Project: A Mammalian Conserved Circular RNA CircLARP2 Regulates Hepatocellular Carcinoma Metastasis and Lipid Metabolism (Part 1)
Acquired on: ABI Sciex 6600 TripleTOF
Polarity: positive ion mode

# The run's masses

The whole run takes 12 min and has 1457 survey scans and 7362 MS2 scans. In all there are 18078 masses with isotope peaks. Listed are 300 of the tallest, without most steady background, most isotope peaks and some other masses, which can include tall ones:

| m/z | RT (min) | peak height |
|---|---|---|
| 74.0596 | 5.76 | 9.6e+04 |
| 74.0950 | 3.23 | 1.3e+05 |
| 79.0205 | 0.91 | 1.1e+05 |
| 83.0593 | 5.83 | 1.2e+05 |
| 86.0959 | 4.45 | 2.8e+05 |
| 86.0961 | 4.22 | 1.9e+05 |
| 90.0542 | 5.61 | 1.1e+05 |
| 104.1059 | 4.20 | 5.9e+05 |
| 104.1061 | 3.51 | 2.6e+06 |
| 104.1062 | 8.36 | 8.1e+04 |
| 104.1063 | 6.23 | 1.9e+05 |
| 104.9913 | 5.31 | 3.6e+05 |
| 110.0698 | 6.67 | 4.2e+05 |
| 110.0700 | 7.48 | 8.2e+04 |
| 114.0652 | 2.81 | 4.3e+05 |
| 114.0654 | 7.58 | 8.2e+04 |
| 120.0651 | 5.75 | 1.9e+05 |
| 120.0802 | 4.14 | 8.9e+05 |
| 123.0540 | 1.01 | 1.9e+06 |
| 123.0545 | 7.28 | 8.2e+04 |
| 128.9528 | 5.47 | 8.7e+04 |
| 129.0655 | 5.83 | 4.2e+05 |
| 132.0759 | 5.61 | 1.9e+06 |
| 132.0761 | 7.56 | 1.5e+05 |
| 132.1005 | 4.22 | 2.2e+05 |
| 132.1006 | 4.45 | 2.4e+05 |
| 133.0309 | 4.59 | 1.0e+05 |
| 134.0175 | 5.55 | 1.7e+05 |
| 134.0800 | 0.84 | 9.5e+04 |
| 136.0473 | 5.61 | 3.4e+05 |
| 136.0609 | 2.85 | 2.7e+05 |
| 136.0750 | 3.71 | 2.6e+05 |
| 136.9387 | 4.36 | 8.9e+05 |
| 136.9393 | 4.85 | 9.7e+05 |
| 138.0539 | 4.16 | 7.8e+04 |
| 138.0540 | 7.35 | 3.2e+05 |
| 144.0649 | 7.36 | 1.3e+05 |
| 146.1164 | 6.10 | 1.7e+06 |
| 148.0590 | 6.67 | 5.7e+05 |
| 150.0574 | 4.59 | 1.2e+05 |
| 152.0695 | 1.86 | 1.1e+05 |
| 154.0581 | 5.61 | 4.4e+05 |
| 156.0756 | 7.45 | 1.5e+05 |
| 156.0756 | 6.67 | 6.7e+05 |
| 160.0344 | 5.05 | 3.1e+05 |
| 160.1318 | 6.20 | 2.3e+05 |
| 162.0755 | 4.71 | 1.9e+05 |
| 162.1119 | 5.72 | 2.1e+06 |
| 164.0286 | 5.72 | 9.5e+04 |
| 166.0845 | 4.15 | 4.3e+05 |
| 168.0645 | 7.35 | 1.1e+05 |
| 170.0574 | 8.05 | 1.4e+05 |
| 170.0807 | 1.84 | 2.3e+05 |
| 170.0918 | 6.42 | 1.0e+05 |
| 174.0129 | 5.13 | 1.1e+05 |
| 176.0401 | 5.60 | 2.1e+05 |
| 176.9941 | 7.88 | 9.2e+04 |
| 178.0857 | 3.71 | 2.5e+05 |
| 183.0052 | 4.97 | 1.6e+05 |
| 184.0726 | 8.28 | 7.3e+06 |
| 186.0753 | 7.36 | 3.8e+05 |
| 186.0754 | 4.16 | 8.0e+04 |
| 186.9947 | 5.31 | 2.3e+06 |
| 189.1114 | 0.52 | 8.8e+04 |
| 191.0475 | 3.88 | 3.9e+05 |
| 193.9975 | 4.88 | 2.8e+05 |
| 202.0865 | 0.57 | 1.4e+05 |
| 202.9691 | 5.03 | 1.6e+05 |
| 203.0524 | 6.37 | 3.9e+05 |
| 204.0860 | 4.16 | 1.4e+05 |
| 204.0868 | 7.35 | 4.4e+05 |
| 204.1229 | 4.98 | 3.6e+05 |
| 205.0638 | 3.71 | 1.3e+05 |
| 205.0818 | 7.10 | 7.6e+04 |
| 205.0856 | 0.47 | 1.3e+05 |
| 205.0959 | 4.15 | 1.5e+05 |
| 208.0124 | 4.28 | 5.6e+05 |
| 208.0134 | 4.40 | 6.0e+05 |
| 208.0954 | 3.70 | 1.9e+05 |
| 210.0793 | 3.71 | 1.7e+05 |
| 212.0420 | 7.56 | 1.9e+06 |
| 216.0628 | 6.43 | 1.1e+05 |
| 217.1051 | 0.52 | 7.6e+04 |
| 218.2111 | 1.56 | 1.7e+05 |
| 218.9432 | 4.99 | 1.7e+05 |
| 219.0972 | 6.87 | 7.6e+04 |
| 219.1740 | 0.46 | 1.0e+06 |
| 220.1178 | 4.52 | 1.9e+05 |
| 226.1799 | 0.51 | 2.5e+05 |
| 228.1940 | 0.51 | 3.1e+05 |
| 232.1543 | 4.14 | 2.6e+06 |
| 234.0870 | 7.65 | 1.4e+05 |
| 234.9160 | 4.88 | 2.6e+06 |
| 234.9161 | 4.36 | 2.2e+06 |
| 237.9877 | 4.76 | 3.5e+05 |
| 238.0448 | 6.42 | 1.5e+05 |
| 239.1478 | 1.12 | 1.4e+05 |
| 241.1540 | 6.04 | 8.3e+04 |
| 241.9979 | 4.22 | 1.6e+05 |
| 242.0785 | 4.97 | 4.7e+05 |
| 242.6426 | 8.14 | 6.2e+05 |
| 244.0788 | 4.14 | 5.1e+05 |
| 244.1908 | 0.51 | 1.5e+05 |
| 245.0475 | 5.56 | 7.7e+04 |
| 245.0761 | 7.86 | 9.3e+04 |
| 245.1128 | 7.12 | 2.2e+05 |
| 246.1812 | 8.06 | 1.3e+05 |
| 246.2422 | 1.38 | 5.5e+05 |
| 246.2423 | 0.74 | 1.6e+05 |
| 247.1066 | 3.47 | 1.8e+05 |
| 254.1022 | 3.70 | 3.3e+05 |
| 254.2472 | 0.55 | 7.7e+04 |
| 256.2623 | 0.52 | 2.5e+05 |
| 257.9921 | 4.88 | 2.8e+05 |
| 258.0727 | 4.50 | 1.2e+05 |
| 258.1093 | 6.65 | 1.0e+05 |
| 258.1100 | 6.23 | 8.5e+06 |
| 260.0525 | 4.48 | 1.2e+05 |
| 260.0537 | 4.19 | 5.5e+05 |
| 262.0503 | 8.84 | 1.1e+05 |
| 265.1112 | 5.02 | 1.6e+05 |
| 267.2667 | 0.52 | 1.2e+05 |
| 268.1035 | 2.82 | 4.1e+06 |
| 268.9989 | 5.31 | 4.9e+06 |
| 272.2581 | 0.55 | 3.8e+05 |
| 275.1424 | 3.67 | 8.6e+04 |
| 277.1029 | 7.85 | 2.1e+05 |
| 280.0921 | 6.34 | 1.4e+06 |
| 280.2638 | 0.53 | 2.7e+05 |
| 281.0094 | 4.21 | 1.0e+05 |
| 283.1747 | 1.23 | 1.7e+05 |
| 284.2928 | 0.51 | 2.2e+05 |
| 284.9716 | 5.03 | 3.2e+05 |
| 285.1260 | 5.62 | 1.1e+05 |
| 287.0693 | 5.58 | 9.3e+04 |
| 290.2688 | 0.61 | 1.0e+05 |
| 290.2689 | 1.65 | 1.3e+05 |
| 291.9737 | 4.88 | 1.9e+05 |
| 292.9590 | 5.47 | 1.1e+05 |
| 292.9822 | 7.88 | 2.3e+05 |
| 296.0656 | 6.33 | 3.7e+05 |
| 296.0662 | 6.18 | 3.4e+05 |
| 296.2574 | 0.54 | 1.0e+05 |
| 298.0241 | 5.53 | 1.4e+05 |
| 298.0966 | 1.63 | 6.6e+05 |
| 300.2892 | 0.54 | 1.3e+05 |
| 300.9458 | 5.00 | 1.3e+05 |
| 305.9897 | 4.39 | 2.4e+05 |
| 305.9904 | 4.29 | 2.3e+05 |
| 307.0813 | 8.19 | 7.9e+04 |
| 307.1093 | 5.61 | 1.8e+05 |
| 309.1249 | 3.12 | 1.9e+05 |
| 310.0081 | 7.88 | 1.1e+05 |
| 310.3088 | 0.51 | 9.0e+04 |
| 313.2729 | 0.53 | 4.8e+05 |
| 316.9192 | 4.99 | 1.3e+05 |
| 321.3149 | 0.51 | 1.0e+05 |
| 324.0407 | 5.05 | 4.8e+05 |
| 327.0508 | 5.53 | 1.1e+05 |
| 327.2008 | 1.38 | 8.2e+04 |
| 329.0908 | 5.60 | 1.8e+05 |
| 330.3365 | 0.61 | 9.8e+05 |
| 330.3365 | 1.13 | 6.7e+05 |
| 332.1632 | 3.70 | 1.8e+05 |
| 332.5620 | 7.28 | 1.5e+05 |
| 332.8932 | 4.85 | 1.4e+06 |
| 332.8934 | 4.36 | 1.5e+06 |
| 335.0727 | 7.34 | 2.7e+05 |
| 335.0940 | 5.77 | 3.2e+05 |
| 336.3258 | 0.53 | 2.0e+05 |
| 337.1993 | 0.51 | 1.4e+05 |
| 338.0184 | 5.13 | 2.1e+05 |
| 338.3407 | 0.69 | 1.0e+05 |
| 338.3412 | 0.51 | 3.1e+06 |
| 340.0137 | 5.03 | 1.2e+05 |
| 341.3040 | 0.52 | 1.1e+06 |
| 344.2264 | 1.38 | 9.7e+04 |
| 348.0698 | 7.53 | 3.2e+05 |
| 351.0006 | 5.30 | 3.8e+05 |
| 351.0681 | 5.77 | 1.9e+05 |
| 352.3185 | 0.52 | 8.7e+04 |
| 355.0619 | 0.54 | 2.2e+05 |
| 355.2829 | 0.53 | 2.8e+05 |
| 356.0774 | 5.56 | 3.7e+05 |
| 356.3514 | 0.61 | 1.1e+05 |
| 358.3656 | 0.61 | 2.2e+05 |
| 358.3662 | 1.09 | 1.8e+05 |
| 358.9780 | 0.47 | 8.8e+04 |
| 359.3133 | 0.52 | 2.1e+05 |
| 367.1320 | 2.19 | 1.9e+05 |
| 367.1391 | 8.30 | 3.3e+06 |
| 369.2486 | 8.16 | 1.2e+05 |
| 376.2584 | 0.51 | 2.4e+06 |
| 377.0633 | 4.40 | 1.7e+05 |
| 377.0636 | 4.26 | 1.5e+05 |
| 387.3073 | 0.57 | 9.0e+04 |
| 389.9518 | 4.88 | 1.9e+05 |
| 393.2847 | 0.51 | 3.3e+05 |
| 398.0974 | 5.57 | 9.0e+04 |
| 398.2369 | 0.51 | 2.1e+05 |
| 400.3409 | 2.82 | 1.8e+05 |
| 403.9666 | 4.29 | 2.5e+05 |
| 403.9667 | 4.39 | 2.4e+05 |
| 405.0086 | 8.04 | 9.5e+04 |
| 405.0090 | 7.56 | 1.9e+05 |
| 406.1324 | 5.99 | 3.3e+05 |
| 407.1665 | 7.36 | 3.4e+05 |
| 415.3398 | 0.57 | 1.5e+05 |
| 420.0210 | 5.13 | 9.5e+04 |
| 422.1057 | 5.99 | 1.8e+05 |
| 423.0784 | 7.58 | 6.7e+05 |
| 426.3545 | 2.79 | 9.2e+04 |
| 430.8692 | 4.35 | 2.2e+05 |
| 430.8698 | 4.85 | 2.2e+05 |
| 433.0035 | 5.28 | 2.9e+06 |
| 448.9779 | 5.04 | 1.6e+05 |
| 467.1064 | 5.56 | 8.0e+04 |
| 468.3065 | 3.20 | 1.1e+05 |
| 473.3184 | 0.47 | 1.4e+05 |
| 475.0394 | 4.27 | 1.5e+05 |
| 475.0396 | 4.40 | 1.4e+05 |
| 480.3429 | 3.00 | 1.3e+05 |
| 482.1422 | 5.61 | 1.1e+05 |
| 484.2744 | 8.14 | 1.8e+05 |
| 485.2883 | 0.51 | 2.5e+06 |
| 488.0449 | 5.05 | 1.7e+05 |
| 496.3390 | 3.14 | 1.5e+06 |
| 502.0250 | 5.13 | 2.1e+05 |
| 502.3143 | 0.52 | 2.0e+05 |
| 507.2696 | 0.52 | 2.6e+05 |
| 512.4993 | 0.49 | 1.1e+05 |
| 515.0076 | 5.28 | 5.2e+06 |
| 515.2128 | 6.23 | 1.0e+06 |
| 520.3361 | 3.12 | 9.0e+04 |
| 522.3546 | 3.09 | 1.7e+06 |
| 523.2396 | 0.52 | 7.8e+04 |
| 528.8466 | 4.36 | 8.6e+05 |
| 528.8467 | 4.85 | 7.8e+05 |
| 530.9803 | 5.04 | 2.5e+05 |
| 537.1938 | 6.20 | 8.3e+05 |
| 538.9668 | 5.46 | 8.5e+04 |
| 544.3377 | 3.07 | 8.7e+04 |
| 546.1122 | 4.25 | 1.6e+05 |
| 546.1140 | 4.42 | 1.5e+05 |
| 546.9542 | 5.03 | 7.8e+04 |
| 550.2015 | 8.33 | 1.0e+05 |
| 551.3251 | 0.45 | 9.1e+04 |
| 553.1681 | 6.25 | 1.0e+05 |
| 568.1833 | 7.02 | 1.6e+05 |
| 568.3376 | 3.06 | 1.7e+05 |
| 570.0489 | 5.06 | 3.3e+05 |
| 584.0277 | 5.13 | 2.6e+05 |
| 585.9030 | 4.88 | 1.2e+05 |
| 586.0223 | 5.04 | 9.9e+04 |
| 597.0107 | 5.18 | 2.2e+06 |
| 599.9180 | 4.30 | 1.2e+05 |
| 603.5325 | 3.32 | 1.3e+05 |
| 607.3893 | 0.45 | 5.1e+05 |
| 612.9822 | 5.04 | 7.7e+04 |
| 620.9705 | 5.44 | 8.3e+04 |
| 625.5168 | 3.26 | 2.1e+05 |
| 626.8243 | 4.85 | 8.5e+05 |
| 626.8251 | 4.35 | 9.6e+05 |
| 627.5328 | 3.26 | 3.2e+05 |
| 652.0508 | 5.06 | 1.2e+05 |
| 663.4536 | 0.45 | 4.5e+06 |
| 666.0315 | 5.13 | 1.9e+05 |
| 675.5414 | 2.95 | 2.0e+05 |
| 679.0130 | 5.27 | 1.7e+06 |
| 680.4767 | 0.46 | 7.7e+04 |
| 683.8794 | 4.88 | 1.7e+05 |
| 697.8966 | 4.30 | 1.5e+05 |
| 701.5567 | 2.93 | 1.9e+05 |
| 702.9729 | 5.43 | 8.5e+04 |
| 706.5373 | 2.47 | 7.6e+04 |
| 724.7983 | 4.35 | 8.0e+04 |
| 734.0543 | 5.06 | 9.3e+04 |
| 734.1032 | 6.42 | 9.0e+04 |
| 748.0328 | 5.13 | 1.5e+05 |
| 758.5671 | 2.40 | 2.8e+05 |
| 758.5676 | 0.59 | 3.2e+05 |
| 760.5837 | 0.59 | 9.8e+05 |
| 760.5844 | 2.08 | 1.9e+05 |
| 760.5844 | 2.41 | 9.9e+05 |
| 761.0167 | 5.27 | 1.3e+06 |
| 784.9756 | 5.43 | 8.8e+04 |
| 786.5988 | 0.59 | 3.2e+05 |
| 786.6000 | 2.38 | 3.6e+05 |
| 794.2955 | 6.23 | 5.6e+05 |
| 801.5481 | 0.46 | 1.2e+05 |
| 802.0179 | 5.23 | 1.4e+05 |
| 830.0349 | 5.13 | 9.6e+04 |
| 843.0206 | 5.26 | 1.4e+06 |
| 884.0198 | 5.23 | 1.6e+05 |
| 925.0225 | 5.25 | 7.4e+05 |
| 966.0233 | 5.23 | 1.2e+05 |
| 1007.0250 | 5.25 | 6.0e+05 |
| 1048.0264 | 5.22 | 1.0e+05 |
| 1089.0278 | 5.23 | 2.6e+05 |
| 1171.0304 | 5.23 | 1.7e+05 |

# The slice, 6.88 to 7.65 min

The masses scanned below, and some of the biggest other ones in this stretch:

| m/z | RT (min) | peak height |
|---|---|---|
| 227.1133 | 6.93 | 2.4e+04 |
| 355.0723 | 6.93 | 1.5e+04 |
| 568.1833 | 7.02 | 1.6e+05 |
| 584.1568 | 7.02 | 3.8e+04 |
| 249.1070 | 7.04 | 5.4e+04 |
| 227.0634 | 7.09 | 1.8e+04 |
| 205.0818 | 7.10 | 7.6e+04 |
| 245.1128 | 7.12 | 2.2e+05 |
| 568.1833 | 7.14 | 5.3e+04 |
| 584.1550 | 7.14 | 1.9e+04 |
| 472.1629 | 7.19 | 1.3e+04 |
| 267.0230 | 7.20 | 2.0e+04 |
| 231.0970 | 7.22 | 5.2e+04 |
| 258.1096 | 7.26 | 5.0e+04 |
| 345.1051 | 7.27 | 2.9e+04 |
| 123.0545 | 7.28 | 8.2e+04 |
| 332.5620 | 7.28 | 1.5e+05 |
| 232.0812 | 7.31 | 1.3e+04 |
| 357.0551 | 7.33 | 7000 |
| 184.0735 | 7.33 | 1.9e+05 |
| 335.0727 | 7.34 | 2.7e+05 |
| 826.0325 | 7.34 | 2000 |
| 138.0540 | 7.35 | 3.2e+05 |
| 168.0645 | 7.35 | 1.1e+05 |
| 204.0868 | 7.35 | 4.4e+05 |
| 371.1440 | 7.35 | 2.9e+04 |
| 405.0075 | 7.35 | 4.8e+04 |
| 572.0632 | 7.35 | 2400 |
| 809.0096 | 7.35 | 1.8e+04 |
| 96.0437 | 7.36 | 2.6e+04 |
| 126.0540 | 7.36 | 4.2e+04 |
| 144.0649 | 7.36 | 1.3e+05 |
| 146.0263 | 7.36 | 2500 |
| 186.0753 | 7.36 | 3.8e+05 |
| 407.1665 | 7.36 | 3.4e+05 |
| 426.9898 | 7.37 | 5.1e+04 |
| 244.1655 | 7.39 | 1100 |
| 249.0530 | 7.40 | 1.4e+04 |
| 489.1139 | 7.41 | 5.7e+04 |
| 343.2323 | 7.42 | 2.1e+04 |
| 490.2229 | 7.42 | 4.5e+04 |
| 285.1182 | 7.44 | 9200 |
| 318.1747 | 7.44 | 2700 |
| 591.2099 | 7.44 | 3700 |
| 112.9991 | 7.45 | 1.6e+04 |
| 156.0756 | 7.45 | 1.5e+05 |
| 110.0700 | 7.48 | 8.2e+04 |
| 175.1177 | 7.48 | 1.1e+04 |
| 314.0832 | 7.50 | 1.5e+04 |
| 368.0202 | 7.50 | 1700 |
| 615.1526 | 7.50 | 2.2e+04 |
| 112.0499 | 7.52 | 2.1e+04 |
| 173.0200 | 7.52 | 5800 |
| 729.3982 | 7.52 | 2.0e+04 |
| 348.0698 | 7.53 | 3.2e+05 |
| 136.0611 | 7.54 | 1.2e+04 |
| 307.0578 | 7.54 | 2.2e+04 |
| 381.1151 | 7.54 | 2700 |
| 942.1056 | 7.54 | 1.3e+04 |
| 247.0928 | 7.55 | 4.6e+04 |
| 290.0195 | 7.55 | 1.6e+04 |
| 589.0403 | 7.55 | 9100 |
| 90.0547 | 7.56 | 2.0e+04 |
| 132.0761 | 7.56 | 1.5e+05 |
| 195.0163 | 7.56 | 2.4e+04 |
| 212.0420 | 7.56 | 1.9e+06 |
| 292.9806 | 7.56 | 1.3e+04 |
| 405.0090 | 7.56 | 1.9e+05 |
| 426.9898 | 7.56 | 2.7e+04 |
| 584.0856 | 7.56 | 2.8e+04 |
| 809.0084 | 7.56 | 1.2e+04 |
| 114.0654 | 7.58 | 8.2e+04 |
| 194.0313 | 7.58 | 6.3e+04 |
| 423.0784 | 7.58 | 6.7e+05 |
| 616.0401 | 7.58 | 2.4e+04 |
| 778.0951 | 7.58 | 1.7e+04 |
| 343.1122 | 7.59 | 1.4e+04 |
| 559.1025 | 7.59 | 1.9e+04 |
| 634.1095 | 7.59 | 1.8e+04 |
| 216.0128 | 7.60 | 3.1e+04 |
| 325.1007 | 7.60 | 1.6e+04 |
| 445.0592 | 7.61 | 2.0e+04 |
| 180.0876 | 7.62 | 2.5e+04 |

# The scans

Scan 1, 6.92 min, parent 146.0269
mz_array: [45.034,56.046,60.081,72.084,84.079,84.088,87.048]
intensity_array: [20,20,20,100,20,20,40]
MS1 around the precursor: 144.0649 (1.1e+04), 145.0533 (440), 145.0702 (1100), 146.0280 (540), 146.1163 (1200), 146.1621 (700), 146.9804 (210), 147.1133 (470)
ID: Fragments with one fitting formula: 45.034 C2H5O+. The spectrum may be mixed.

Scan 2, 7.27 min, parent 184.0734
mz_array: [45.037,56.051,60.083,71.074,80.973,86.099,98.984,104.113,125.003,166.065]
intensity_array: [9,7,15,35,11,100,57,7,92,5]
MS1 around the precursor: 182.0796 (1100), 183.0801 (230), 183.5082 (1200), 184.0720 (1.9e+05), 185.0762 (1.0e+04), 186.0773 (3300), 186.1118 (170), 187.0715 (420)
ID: Ion formula C5H15NO4P+; adduct and structure open. This scan alone may not settle the call. Some main peaks are unassigned, so the spectrum may be mixed.

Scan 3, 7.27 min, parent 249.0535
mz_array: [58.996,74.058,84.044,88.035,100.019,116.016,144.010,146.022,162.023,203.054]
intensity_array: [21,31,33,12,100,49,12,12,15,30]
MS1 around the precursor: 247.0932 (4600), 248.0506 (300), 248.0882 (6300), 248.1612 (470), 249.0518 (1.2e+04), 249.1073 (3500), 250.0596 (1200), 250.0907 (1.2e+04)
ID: Best ion formula, uncertain: C8H13N2O5S+. Confidence 0.79. Class: Carboxylic acids and derivatives.
Assigned peaks:
  58.996 = C2H3S+
  84.044 = C4H6NO+
  116.016 = C4H6NOS+
  144.010 = C5H6NO2S+
  162.023 = C5H8NO3S+ loss of C3H5NO2
Possible structures for C8H12N2O5S [M+H]+ (probability):
  0.09 CC1(C(=O)O)NC(C(=O)NCC(=O)O)CS1 (in silico)
  0.05 CC(N)C(=O)C1(C(=O)O)NC(C(=O)O)CS1
  0.05 O=C(O)CNC(=O)C1CSCC(C(=O)O)N1 (in silico)
  0.04 O=C1NC(C(=O)NC(CCO)C(=O)O)CS1
  0.77 none of these

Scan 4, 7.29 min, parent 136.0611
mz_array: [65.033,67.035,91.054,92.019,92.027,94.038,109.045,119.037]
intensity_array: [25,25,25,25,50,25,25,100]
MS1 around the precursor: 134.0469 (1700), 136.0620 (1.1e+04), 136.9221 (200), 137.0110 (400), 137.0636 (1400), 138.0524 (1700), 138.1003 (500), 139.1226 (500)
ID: Ion formula C5H6N5+; adduct and structure open. This scan alone may not settle the call.

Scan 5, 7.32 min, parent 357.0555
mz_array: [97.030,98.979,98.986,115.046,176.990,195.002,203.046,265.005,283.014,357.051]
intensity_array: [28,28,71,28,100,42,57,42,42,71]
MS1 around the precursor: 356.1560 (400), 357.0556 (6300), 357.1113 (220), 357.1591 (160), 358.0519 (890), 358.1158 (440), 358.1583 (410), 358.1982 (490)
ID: Losses from the precursor: C6H10O5 to 195.002, C6H12O6 to 176.990. Fragments with one fitting formula: 97.030 C5H5O2+.

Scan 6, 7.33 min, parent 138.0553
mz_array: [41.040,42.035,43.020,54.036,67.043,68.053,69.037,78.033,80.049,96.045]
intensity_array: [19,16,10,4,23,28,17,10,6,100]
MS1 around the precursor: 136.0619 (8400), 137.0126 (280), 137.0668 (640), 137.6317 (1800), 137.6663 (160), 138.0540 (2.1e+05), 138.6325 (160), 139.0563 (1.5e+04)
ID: Ion formula C7H8NO2+; adduct and structure open. Confidence 1.00.
Assigned peaks:
  41.040 = C3H5+ loss of C4H3NO2
  42.035 = C2H4N+ loss of C5H4O2
  78.033 = C5H4N+ loss of C2H4O2
  80.049 = C5H6N+ loss of C2H2O2
  96.045 = C5H6NO+ loss of C2H2O

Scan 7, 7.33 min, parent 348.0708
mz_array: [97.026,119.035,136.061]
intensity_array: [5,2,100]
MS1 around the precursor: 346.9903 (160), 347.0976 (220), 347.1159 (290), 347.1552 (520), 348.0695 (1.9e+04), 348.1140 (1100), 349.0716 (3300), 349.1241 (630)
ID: [M+H]+ of C10H14N5O7P; best candidate, uncertain: adenosine 5'-monophosphate, Nc1ncnc2c1ncn2C1OC(COP(=O)(O)O)C(O)C1O. Confidence 0.69.
Possible structures for C10H14N5O7P [M+H]+ (probability):
  0.69 adenosine 5'-monophosphate, Nc1ncnc2c1ncn2C1OC(COP(=O)(O)O)C(O)C1O
  0.04 2'-Adenylic acid, Nc1ncnc2c1ncn2C1OC(CO)C(O)C1OP(=O)(O)O
  0.03 3'-AMP, Nc1ncnc2c1ncn2C1OC(CO)C(OP(=O)(O)O)C1O
  0.24 none of these

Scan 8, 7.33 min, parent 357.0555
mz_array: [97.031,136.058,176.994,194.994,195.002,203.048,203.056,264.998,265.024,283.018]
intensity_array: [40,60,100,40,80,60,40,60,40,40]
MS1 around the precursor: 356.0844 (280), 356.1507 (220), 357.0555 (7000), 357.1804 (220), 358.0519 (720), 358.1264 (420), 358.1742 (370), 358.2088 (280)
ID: Ion C9H19NaO11P+, likely [M+Na]+ of C9H19O11P; structure open. Confidence 0.93. Class: Glycerophospholipids. Another ion of the same compound would help confirm this.
Assigned peaks:
  176.994 = C5H6O5P+
  195.002 = C3H9NaO6P+
  203.048 = C8H12O4P+
  203.056 = C8H11O6+

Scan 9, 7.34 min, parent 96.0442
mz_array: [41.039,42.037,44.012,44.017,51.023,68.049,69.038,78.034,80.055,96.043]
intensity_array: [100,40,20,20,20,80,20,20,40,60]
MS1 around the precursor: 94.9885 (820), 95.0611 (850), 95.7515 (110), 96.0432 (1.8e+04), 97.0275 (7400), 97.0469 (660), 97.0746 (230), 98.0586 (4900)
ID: Comes out with scan 6, whose fragments include this mass, so it may be a piece broken off in the ion source. From this scan alone: Losses from the precursor: H2O to 78.034, CO to 68.049, CH3NO to 51.023. Fragments with one fitting formula: 78.034 C5H4N+, 51.023 C4H3+, 41.039 C3H5+.

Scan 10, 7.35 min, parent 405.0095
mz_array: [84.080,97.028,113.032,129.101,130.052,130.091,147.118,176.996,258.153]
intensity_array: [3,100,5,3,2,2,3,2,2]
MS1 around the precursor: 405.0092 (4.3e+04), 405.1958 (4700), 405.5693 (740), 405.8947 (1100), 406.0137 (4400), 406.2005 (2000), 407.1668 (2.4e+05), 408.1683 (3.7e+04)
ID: Uridine 5'-diphosphate, C9H14N2O12P2, [M+H]+, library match (level 2). SMILES O=c1ccn(C2OC(COP(=O)(O)OP(=O)(O)O)C(O)C2O)c(=O)[nH]1.
Assigned peaks:
  97.028 = C5H5O2+

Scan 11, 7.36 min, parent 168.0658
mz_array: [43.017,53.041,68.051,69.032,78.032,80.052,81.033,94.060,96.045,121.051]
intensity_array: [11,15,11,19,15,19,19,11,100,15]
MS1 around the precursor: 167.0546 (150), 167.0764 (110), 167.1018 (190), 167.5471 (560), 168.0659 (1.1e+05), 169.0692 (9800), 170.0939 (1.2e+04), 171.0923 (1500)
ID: Ion formula C8H10NO3+; adduct and structure open. Confidence 0.99.
Assigned peaks:
  43.017 = C2H3O+
  69.032 = C4H5O+ loss of C4H5NO2
  81.033 = C5H5O+ loss of C3H5NO2
  96.045 = C5H6NO+ loss of C3H4O2

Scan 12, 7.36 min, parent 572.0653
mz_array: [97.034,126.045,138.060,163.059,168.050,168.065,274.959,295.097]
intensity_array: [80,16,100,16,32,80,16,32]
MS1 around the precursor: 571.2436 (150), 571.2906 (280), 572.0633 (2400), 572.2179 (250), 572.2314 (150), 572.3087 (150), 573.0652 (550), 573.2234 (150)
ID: Ranked ion formulas (unconfirmed): C17H24N3O15P2+ 0.30.

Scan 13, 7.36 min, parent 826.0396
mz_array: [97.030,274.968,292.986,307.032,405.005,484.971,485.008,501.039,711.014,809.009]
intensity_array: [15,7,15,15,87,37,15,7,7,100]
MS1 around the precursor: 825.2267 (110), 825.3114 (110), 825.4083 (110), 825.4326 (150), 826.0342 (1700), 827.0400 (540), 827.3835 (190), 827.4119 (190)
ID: Comes out with scan 10, and together they fit one molecule, C9H14N2O12P2, as [M+H]+ there and [2M+NH4]+ here. Going by this scan only: Losses from the precursor: NH3 to 809.009. Fragments with one fitting formula: 97.030 C5H5O2+.

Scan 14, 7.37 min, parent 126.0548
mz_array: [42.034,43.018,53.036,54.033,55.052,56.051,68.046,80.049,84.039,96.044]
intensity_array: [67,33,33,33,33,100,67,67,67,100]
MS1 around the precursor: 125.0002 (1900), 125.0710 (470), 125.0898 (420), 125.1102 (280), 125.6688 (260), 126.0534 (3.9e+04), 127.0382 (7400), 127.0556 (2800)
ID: Ion formula C6H8NO2+; adduct and structure open. Confidence 0.97.
Assigned peaks:
  42.034 = C2H4N+ loss of C4H4O2
  43.018 = C2H3O+ loss of C4H5NO
  54.033 = C3H4N+ loss of C3H4O2
  56.051 = C3H6N+ loss of C3H2O2
  80.049 = C5H6N+ loss of CH2O2
  96.044 = C5H6NO+ loss of CH2O

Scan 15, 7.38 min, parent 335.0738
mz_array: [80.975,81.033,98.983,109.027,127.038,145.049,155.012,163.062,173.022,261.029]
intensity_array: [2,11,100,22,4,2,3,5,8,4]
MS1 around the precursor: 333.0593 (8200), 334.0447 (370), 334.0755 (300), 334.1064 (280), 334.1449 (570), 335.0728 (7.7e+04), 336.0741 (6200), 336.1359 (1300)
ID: Elutes with scan 8, and together they fit one molecule, C9H19O11P, as [M+Na]+ there and [M+H]+ here. That would make the ion C9H20O11P+.
Assigned peaks:
  81.033 = C5H5O+
  98.983 = H4O4P+
  109.027 = C6H5O2+
  173.022 = C3H10O6P+
Possible structures for C9H19O11P [M+H]+ (probability):
  0.39 Glycerylphosphoinositol, O=P(O)(OCC(O)CO)OC1C(O)C(O)C(O)C(O)C1O
  0.04 O=P(O)(OCC(O)CO)OC1OC(CO)C(O)C(O)C1O
  0.03 O=P(O)(OC(CO)CO)OC1C(O)C(O)C(O)C(O)C1O (in silico)
  0.54 none of these

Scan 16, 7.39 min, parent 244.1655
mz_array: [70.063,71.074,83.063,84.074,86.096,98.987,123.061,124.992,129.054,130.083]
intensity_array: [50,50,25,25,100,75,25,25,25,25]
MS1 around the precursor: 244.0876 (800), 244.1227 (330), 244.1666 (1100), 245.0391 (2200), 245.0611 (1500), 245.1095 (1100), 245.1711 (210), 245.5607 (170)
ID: Best ion formula, uncertain: C11H22N3O3+. The call may need more than this one scan. Some main peaks are unassigned, so the spectrum may be mixed. The spectrum may be mixed.

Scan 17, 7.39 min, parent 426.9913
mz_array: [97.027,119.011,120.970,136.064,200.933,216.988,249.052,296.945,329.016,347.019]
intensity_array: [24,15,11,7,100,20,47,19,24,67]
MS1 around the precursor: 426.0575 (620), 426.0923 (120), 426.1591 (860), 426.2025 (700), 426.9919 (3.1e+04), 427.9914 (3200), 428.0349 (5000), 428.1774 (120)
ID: Comes out with scan 10, and the two masses fit one molecule, C9H14N2O12P2, as [M+H]+ there and [M+Na]+ here. Uridine 5'-diphosphate, O=c1ccn(C2OC(COP(=O)(O)OP(=O)(O)O)C(O)C2O)c(=O)[nH]1 or a close isomer (C9H14N2O12P2, [M+Na]+). Confidence 0.92.
Assigned peaks:
  119.011 = C5H4NaO2+
  200.933 = C2H3O7P2+
  329.016 = C9H11N2NaO8P+ loss of H3PO4
Possible structures for C9H14N2O12P2 [M+Na]+ (probability):
  0.45 Uridine 5'-diphosphate, O=c1ccn(C2OC(COP(=O)(O)OP(=O)(O)O)C(O)C2O)c(=O)[nH]1
  0.55 none of these

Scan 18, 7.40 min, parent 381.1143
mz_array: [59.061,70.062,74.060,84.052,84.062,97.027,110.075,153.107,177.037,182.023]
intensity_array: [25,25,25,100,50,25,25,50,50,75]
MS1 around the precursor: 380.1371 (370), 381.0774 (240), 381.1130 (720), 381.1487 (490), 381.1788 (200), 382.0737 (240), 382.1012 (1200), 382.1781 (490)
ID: Fragments with one fitting formula: 74.060 C3H8NO+, 59.061 C2H7N2+. The spectrum may be mixed.

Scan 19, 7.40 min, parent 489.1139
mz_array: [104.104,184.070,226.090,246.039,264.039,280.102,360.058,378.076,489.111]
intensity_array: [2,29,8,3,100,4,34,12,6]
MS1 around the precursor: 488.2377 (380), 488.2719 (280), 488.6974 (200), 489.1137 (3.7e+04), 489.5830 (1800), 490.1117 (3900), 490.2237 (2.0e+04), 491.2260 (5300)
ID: [M+H]+ of Citicoline (C14H26N4O11P2); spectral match. OP(=O)(OCC1OC(n2ccc(N)nc2=O)C(O)C1O)OP(=O)([O-])OCC[N+](C)(C)C.
Assigned peaks:
  184.070 = C7H10N3O3+
  489.111 = C14H27N4O11P2+ precursor

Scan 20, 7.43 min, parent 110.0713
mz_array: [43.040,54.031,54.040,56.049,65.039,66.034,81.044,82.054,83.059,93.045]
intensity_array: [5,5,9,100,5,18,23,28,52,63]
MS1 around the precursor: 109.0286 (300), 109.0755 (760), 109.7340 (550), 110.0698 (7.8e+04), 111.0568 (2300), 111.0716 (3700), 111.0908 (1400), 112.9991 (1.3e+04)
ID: Ion formula C5H8N3+; adduct and structure open. May be an in-source fragment. Confidence 1.00.
Assigned peaks:
  56.049 = C3H6N+ loss of C2H2N2
  66.034 = C4H4N+ loss of CH4N2
  81.044 = C4H5N2+ loss of CH3N
  83.059 = C4H7N2+ loss of HCN
  93.045 = C5H5N2+ loss of NH3

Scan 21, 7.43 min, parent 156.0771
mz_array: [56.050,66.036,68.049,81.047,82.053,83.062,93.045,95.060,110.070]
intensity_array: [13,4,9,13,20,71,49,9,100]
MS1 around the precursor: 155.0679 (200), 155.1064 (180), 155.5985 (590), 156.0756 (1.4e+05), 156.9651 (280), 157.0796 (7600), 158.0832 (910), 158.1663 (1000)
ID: [M+H]+, C6H9N3O2, NC(Cc1cnc[nH]1)C(=O)O, histidine [level 2].
Assigned peaks:
  56.050 = C3H6N+
  68.049 = C4H6N+ loss of C2H4N2O2
  83.062 = C4H7N2+ (*Cc1cnc[nH]1)
  93.045 = C5H5N2+ loss of CH5NO2
  95.060 = C5H7N2+ loss of CH3NO2
  110.070 = C5H8N3+ histidine immonium

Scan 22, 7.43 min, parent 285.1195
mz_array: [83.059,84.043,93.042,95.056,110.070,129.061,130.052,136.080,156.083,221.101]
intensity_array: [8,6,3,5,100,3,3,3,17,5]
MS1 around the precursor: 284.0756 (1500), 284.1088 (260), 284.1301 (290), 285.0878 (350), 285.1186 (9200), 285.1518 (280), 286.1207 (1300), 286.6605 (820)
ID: Ion C11H17N4O5+, likely [M+H]+ of C11H16N4O5; structure open. Confidence 0.96. Class: Carboxylic acids and derivatives.
Assigned peaks:
  83.059 = C4H7N2+
  110.070 = C5H8N3+
Possible structures for C11H16N4O5 [M+H]+ (probability):
  0.22 Glutamylhistidine, NC(CCC(=O)O)C(=O)NC(Cc1c[nH]cn1)C(=O)O
  0.78 none of these

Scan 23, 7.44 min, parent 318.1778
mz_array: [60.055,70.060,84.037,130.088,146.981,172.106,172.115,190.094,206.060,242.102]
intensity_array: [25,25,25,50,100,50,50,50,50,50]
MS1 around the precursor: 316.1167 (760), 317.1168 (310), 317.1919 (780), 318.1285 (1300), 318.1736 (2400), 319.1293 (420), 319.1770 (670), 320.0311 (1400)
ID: Fragments with one fitting formula: 130.088 C6H12NO2+.

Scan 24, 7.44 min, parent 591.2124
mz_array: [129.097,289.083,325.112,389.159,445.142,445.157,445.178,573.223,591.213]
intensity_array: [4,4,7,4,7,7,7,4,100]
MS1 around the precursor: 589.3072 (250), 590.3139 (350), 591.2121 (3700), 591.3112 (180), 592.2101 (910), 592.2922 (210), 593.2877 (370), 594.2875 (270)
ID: Ion C22H32N8NaO10+, likely [2M+Na]+ of C11H16N4O5; structure open. Confidence 0.93. Class: Carboxylic acids and derivatives. Another ion of the same compound would help confirm this.

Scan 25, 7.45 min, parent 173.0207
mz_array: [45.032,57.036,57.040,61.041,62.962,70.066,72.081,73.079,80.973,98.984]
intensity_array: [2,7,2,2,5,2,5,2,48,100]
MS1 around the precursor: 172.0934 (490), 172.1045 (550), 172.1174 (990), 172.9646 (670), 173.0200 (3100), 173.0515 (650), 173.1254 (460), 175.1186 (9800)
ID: Ion C3H10O6P+, likely [M+H]+ of C3H9O6P; structure open. Confidence 0.99.
Assigned peaks:
  80.973 = H2O3P+ loss of C3H8O3
  98.984 = H4O4P+ loss of C3H6O2
Possible structures for C3H9O6P [M+H]+ (probability):
  0.26 Glycerol 3-phosphate, O=P(O)(O)OCC(O)CO
  0.09 Glycerol 2-phosphate, O=P(O)(O)OC(CO)CO
  0.65 none of these

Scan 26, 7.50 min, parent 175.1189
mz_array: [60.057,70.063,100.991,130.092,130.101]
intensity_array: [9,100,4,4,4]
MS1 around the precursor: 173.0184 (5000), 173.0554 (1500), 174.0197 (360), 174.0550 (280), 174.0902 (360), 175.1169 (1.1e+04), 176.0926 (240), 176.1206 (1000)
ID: Putatively Arginine (C6H14N4O2, [M+H]+): N=C(N)NCCCC(N)C(=O)O No standard was run, so an isomer is possible.

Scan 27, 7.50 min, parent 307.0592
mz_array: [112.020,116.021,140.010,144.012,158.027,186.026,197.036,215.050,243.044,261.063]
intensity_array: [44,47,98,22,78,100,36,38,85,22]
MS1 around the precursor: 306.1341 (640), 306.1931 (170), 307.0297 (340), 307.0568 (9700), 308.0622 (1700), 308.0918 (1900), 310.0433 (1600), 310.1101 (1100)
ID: Ion C10H15N2O7S+, likely [M+H]+ of C10H14N2O7S; structure open. Confidence 0.92.
Assigned peaks:
  112.020 = C5H6NS+
  144.012 = C5H6NO2S+
  158.027 = C6H8NO2S+
  197.036 = C8H9N2O2S+
  215.050 = C8H11N2O3S+ loss of C2H4O4
  243.044 = C9H11N2O4S+ loss of CH2O2 + H2O

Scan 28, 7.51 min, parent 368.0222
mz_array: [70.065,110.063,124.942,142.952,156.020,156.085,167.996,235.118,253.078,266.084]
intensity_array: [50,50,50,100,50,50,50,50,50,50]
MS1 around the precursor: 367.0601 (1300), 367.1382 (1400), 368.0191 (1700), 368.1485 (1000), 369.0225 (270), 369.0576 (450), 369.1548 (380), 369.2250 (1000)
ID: Fragments with one fitting formula: 70.065 C4H8N+. The spectrum may be mixed.

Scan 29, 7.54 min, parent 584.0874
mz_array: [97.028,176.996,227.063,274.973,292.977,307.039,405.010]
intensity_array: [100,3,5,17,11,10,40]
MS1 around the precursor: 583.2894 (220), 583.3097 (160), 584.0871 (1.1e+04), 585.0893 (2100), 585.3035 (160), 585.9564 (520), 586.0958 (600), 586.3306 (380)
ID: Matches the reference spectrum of Uridine diphosphate glucose. Formula C15H24N2O17P2, ion [M+NH4]+, structure O=c1ccn(C2OC(COP(=O)(O)OP(=O)(O)OC3OC(CO)C(O)C(O)C3O)C(O)C2O)c(=O)[nH]1. Regioisomers cannot be ruled out by MS2.
Assigned peaks:
  97.028 = C5H5O2+

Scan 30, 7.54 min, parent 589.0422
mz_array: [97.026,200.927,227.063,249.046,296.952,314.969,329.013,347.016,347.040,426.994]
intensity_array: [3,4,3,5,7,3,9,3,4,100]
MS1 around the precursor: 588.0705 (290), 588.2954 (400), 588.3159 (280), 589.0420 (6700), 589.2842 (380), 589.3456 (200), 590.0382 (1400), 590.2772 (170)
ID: Comes out with scan 29, and together they fit one molecule, C15H24N2O17P2, as [M+NH4]+ there and [M+Na]+ here. Uridine diphosphate glucose, C15H24N2O17P2, [M+Na]+, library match (level 2). SMILES O=c1ccn(C2OC(COP(=O)(O)OP(=O)(O)OC3OC(CO)C(O)C(O)C3O)C(O)C2O)c(=O)[nH]1 Stereochemistry is not determined.

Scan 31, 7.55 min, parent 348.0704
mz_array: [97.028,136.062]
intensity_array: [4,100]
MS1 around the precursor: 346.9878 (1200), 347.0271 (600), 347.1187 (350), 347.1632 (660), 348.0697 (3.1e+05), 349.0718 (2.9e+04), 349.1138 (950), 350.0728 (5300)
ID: Tentatively adenosine 5'-monophosphate, Nc1ncnc2c1ncn2C1OC(COP(=O)(O)O)C(O)C1O or a related isomer (C10H14N5O7P, [M+H]+). Confidence 0.65.
Possible structures for C10H14N5O7P [M+H]+ (probability):
  0.48 adenosine 5'-monophosphate, Nc1ncnc2c1ncn2C1OC(COP(=O)(O)O)C(O)C1O
  0.52 none of these

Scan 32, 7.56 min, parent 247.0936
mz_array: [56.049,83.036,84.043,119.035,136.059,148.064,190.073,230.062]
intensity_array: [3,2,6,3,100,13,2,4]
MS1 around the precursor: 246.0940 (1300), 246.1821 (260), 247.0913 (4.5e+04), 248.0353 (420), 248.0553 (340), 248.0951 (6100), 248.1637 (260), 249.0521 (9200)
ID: Best ion formula, uncertain: C10H11N6O2+. Some main peaks are unassigned, so the spectrum may be mixed.

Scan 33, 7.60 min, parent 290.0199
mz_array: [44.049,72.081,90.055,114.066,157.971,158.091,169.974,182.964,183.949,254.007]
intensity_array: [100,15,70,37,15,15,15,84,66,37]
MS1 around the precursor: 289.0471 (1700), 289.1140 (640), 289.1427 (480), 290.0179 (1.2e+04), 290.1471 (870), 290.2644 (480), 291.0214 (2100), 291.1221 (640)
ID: Fragments with one fitting formula: 90.055 C3H8NO2+, 72.081 C4H10N+, 44.049 C2H6N+.

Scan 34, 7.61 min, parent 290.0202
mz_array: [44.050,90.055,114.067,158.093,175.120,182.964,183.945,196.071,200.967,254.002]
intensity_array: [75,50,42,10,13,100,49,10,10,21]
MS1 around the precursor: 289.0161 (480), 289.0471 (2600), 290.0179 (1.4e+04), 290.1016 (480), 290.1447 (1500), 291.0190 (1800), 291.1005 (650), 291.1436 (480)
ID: Fragments with one fitting formula: 90.055 C3H8NO2+, 44.050 C2H6N+.

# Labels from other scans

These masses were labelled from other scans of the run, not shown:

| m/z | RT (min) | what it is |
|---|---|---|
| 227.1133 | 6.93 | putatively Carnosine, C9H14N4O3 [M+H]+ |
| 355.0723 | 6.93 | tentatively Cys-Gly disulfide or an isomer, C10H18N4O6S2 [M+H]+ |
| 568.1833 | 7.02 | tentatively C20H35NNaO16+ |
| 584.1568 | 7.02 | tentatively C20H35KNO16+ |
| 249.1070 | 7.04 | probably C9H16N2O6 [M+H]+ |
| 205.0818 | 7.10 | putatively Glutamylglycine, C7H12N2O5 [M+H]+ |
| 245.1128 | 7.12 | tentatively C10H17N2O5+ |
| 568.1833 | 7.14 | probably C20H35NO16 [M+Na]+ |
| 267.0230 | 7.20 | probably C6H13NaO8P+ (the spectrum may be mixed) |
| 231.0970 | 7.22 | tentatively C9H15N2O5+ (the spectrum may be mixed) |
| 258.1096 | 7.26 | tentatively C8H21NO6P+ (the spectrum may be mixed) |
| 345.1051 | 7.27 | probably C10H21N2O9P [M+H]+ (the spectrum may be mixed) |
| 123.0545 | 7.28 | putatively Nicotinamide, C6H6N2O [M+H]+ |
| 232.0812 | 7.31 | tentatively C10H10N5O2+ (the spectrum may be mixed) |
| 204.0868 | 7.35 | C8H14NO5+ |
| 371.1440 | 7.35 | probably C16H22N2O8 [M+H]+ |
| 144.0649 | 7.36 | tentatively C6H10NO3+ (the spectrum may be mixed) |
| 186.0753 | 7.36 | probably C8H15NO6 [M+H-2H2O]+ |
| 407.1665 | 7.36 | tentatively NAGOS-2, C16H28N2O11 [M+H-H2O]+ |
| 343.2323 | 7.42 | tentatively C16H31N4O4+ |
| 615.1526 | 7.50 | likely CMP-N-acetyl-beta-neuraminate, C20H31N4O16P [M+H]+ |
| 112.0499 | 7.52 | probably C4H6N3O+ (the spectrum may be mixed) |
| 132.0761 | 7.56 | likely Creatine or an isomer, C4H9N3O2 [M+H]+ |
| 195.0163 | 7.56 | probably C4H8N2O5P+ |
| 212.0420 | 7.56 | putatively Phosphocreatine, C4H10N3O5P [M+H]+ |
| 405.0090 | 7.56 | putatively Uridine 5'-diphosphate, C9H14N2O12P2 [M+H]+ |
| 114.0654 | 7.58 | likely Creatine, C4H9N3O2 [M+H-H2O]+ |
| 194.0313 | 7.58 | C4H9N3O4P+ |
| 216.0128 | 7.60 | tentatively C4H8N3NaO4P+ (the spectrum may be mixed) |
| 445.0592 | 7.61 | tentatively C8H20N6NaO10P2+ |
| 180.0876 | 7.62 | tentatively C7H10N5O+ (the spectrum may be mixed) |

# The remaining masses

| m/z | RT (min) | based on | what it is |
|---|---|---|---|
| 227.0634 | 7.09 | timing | probably [M+Na]+ of the molecule that gives 205.0818 (putatively Glutamylglycine) |
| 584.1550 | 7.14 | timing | probably [M+K]+ of the molecule that gives 568.1833 (C20H35NO16) |
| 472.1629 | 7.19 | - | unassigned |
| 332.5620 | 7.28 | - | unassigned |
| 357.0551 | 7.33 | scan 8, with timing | probably [M+Na]+ of the molecule that gives 335.0727 (C9H19O11P) |
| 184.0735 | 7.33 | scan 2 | probably C5H15NO4P+ (the spectrum may be mixed) |
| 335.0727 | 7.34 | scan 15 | probably C9H19O11P [M+H]+ |
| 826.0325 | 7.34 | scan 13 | unassigned |
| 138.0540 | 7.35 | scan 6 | C7H8NO2+ |
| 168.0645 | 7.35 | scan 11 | C8H10NO3+ |
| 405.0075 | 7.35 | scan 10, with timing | probably [M+H]+ of the molecule that gives 426.9898 (Uridine 5'-diphosphate or an isomer) |
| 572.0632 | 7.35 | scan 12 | unassigned |
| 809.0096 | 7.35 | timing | probably [2M+H]+ of the molecule that gives 426.9898 (Uridine 5'-diphosphate or an isomer) |
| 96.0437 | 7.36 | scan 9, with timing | probably an in-source fragment of the molecule that gives 138.0540 (C7H8NO2+) |
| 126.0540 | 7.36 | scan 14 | C6H8NO2+ |
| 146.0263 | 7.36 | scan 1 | unassigned |
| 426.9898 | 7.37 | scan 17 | Uridine 5'-diphosphate or an isomer, C9H14N2O12P2 [M+Na]+ |
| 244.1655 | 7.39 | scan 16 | tentatively C11H22N3O3+ (the spectrum may be mixed) |
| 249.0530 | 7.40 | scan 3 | tentatively C8H13N2O5S+ |
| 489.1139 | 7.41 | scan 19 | putatively Citicoline, C14H26N4O11P2 [M+H]+ |
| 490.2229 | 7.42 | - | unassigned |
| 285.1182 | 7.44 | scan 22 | probably C11H16N4O5 [M+H]+ |
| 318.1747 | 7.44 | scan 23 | unassigned |
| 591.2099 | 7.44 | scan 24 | probably C11H16N4O5 [2M+Na]+ |
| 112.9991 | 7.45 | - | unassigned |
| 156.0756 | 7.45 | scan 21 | putatively histidine, C6H9N3O2 [M+H]+ |
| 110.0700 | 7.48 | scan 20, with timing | C5H8N3+, probably an in-source fragment of the molecule that gives 156.0756 (putatively histidine) |
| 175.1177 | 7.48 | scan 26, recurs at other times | putatively Arginine, C6H14N4O2 [M+H]+ (perhaps background, or a peak's tail) |
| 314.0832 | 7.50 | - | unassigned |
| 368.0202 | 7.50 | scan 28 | unassigned |
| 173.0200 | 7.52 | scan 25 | probably C3H9O6P [M+H]+ |
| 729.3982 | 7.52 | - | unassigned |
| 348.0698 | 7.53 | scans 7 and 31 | tentatively adenosine 5'-monophosphate, C10H14N5O7P [M+H]+ |
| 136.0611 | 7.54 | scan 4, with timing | C5H6N5+, probably an in-source fragment of the molecule that gives 348.0698 (tentatively adenosine 5'-monophosphate) |
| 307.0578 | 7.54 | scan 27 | probably C10H14N2O7S [M+H]+ |
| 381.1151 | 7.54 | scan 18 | unassigned |
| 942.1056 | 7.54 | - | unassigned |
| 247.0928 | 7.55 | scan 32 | tentatively C10H11N6O2+ (the spectrum may be mixed) |
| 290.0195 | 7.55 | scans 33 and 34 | unassigned |
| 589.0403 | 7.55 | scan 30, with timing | probably [M+Na]+ of the molecule that gives 584.0856 (putatively Uridine diphosphate glucose or an isomer) |
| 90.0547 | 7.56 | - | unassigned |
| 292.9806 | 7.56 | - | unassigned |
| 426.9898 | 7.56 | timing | probably [M+Na]+ of the molecule that gives 405.0090 (putatively Uridine 5'-diphosphate) |
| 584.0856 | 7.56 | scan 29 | putatively Uridine diphosphate glucose or an isomer, C15H24N2O17P2 [M+NH4]+ |
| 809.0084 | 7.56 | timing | probably [2M+H]+ of the molecule that gives 405.0090 (putatively Uridine 5'-diphosphate) |
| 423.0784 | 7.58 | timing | probably [2M+H]+ of the molecule that gives 212.0420 (putatively Phosphocreatine) |
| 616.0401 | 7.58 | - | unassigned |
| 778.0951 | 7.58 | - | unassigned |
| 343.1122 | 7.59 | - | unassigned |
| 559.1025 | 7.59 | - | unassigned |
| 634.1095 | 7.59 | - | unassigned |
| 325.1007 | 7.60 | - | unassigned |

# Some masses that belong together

- At 7.10 min, 2 masses probably come from one molecule, putatively Glutamylglycine (C7H12N2O5): 205.0818 [M+H]+ and 227.0634 [M+Na]+.
- At 7.14 min, 2 masses probably come from one molecule, C20H35NO16: 568.1833 [M+Na]+ and 584.1550 [M+K]+.
- At 7.34 min, 2 masses probably come from one molecule, C9H19O11P: 335.0727 [M+H]+ and 357.0551 [M+Na]+.
- At 7.37 min, 3 masses probably come from one molecule, Uridine 5'-diphosphate or an isomer (C9H14N2O12P2): 426.9898 [M+Na]+, 405.0075 [M+H]+ and 809.0096 [2M+H]+.
- At 7.45 min, 2 masses probably come from one molecule, putatively histidine (C6H9N3O2): 156.0756 [M+H]+ and 110.0700 fragment.
- At 7.53 min, 2 masses probably come from one molecule, tentatively adenosine 5'-monophosphate (C10H14N5O7P): 348.0698 [M+H]+ and 136.0611 fragment.
- At 7.56 min, 2 masses probably come from one molecule, putatively Uridine diphosphate glucose or an isomer (C15H24N2O17P2): 584.0856 [M+NH4]+ and 589.0403 [M+Na]+.
- At 7.56 min, 2 masses probably come from one molecule, putatively Phosphocreatine (C4H10N3O5P): 212.0420 [M+H]+ and 423.0784 [2M+H]+.
- At 7.56 min, 3 masses probably come from one molecule, putatively Uridine 5'-diphosphate (C9H14N2O12P2): 405.0090 [M+H]+, 426.9898 [M+Na]+ and 809.0084 [2M+H]+.